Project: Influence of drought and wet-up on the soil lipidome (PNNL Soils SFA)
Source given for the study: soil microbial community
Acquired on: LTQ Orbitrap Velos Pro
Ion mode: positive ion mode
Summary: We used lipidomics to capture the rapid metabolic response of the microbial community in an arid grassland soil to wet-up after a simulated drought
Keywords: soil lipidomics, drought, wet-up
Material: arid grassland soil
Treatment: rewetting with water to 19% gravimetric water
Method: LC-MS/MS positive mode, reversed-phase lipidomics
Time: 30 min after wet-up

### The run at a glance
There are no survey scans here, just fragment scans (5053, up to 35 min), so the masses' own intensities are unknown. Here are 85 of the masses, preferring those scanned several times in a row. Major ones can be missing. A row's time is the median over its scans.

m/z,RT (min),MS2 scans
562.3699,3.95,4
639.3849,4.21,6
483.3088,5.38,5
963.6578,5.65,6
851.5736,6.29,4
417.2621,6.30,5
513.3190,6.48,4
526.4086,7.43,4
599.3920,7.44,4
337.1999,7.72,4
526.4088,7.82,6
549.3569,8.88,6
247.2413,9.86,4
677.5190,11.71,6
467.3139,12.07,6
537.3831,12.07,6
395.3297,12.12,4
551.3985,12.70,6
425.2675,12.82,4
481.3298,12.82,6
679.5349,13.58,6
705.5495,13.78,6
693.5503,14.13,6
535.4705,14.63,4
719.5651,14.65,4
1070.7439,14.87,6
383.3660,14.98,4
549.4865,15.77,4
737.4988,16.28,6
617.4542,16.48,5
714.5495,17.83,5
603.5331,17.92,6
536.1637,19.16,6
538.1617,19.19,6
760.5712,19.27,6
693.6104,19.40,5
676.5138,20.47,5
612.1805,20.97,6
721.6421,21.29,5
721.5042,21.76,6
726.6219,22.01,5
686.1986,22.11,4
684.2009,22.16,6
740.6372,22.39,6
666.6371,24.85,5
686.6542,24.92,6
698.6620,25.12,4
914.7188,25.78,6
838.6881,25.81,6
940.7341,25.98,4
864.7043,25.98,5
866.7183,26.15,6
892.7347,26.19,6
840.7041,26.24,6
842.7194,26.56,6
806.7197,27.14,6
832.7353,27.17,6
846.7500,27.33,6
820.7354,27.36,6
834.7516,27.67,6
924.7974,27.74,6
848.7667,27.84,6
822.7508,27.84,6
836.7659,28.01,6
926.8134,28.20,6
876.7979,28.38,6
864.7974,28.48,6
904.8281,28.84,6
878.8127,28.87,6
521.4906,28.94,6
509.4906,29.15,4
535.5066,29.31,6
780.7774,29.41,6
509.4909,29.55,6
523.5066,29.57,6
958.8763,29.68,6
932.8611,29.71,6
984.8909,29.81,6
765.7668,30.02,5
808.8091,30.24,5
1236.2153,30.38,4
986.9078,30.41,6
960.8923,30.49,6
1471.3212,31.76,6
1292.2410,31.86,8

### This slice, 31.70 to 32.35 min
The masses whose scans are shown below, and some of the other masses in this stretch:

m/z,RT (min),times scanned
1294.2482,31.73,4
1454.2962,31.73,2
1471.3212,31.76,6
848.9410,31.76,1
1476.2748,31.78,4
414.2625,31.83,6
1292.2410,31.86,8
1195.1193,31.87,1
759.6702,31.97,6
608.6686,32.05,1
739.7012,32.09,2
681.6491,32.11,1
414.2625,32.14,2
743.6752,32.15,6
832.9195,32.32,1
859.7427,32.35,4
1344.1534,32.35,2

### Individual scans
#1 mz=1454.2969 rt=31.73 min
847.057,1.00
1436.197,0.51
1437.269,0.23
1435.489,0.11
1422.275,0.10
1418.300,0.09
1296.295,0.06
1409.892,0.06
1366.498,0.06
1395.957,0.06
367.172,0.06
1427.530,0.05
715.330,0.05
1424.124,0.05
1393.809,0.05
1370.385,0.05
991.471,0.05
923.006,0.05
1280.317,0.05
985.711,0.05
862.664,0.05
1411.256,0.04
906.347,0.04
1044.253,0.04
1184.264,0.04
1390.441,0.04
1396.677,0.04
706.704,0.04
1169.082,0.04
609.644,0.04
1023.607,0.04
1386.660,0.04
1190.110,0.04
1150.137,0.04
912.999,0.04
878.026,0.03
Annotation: Mass differences fit NH3 to 1437.269, CH4O to 1422.275.

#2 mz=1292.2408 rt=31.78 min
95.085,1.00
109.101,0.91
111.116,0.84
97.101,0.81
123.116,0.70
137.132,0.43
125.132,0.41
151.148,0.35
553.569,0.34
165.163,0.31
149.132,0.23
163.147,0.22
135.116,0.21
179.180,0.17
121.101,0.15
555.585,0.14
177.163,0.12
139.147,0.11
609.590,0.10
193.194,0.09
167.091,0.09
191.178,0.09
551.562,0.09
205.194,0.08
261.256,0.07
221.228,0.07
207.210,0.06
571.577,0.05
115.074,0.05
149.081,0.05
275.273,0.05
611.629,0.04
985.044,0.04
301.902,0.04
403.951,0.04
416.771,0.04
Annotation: Low-mass fragments fit 167.091 C6H15O5+, 165.163 C12H21+, 163.147 C12H19+, 151.148 C11H19+, 149.132 C11H17+, 139.147 C10H19+, 137.132 C10H17+, 135.116 C10H15+, 125.132 C9H17+, 123.116 C9H15+, 121.101 C9H13+, 111.116 C8H15+, 109.101 C8H13+, 97.101 C7H13+, 95.085 C7H11+.

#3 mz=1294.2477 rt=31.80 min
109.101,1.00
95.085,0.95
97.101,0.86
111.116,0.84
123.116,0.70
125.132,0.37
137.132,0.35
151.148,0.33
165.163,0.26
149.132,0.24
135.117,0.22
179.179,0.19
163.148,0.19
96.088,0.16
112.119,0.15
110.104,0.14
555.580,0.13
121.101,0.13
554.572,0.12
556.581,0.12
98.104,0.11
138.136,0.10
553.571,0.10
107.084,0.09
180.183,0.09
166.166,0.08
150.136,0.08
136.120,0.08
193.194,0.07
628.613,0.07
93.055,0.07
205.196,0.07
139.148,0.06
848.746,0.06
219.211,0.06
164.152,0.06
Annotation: Low-mass fragments fit 165.163 C12H21+, 163.148 C12H19+, 151.148 C11H19+, 149.132 C11H17+, 139.148 C10H19+, 137.132 C10H17+, 135.117 C10H15+, 125.132 C9H17+, 123.116 C9H15+, 121.101 C9H13+, 111.116 C8H15+, 109.101 C8H13+, 97.101 C7H13+, 95.085 C7H11+, 93.055 C3H9O3+.

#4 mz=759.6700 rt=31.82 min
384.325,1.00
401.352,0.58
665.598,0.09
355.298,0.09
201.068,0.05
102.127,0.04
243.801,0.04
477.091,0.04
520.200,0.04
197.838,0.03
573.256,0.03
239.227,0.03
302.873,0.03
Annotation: Candidate ion formulas, none certain: C44H92N2O5P+ 0.18.

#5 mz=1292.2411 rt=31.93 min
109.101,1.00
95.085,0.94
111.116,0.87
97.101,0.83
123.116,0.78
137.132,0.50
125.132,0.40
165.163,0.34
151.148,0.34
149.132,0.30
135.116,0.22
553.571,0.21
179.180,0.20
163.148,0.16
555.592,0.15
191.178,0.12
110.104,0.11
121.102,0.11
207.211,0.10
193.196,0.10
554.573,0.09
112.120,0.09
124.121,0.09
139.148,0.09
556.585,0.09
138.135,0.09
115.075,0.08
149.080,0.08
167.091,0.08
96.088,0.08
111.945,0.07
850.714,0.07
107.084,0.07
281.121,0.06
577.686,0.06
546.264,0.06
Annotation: Low-mass fragments fit 167.091 C6H15O5+, 165.163 C12H21+, 163.148 C12H19+, 151.148 C11H19+, 149.132 C11H17+, 139.148 C10H19+, 137.132 C10H17+, 135.116 C10H15+, 125.132 C9H17+, 123.116 C9H15+, 115.075 C6H11O2+, 111.116 C8H15+, 109.101 C8H13+, 97.101 C7H13+, 95.085 C7H11+.

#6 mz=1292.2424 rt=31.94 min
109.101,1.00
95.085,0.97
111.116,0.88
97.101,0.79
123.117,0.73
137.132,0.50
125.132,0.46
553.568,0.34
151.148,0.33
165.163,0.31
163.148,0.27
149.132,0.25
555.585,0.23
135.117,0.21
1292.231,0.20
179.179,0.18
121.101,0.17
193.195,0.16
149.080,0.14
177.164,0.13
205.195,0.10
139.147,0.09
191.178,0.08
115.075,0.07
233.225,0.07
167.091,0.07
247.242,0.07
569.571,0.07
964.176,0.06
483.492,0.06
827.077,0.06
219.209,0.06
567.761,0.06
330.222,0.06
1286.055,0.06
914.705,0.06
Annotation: Low-mass fragments fit 167.091 C6H15O5+, 165.163 C12H21+, 163.148 C12H19+, 151.148 C11H19+, 149.132 C11H17+, 139.147 C10H19+, 137.132 C10H17+, 135.117 C10H15+, 125.132 C9H17+, 123.117 C9H15+, 121.101 C9H13+, 115.075 C6H11O2+, 111.116 C8H15+, 109.101 C8H13+, 97.101 C7H13+, 95.085 C7H11+.

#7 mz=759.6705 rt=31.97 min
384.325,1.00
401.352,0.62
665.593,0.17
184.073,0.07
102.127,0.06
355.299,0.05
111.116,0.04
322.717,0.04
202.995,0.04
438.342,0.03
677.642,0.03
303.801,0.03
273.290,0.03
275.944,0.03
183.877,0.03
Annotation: Candidate ion formulas, none certain: C44H92N2O5P+ 0.20. Low-mass fragments fit 102.127 C6H16N+.

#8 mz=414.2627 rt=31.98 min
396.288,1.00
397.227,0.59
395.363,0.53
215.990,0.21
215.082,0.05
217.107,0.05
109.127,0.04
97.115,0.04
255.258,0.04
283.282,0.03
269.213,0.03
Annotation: Ion formula probably C25H36NO4+. This scan alone may not settle the call.

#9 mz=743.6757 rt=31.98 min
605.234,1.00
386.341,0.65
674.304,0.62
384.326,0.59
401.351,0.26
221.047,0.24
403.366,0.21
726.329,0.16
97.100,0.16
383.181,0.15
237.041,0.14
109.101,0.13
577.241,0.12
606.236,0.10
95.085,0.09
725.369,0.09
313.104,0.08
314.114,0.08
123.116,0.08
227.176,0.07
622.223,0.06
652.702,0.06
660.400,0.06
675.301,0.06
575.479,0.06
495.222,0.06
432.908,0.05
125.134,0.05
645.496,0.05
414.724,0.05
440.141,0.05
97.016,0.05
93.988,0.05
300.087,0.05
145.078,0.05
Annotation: Ion formula probably C49H88N2NaO+. This scan alone may not settle the call.

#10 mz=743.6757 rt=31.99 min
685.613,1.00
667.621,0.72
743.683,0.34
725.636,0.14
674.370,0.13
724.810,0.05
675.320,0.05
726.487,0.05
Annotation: Ion formula probably C49H88N2NaO+. This scan alone may not settle the call.
Peaks:
  m/z 743.683 C49H88N2NaO+ (precursor)
  m/z 685.613 C46H80NNaO+•

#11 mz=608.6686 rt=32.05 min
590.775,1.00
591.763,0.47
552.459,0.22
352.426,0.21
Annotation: Reads as inorganic or metal-containing ion.

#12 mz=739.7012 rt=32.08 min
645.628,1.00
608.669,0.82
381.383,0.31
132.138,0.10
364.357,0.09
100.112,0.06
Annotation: Low-mass fragments fit 132.138 C7H18NO+, 100.112 C6H14N+.

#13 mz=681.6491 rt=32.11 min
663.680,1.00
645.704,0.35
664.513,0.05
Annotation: Ion formula probably C42H85N2O4+. This scan alone may not settle the call. Some main peaks are unassigned, so the spectrum may be mixed.

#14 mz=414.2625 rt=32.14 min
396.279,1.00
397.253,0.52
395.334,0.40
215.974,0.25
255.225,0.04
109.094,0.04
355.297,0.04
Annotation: Ion formula C25H36NO4+; adduct and structure open. This scan alone may not settle the call. Some main peaks are unassigned, so the spectrum may be mixed.

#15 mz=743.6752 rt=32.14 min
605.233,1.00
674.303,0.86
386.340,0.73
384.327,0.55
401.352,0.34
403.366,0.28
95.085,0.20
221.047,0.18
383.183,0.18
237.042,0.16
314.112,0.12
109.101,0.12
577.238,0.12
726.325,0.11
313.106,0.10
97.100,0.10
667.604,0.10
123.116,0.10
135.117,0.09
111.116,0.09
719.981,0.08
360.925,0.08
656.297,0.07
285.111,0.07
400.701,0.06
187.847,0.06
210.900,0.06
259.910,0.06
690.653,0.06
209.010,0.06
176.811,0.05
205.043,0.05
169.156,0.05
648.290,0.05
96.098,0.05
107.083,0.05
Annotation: Low-mass fragments fit 135.117 C10H15+, 123.116 C9H15+, 111.116 C8H15+, 109.101 C8H13+, 95.085 C7H11+.

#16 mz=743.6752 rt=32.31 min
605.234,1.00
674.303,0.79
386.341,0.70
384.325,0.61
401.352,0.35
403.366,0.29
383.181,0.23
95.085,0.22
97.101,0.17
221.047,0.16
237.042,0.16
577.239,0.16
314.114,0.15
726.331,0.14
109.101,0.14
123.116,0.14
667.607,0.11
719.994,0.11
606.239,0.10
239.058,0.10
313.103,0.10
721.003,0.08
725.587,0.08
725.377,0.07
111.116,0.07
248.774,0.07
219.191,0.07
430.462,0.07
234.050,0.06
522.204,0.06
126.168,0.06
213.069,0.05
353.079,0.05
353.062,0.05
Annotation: Ion formula probably C49H88N2NaO+. This scan alone may not settle the call.

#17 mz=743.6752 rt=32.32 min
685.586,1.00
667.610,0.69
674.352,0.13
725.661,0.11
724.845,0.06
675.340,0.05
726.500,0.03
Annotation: Ion formula probably C49H88N2NaO+. This scan alone may not settle the call.

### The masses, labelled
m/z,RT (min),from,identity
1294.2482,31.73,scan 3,unlabelled
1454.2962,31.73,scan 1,unlabelled
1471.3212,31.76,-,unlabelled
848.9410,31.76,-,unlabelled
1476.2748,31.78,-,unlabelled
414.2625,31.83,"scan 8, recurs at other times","tentatively C25H36NO4+ (perhaps background, or a peak's tail)"
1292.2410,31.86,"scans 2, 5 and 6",unlabelled
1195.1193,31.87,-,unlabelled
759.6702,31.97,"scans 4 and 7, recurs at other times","unlabelled (perhaps background, or a peak's tail)"
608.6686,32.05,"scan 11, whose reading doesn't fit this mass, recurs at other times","unlabelled (perhaps background, or a peak's tail)"
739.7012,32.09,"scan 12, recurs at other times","unlabelled (perhaps background, or a peak's tail)"
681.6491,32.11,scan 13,tentatively C42H85N2O4+ (the spectrum may be mixed)
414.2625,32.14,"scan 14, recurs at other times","probably C25H36NO4+ (the spectrum may be mixed) (perhaps background, or a peak's tail)"
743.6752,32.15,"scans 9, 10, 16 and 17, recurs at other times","tentatively C49H88N2NaO+ (perhaps background, or a peak's tail)"
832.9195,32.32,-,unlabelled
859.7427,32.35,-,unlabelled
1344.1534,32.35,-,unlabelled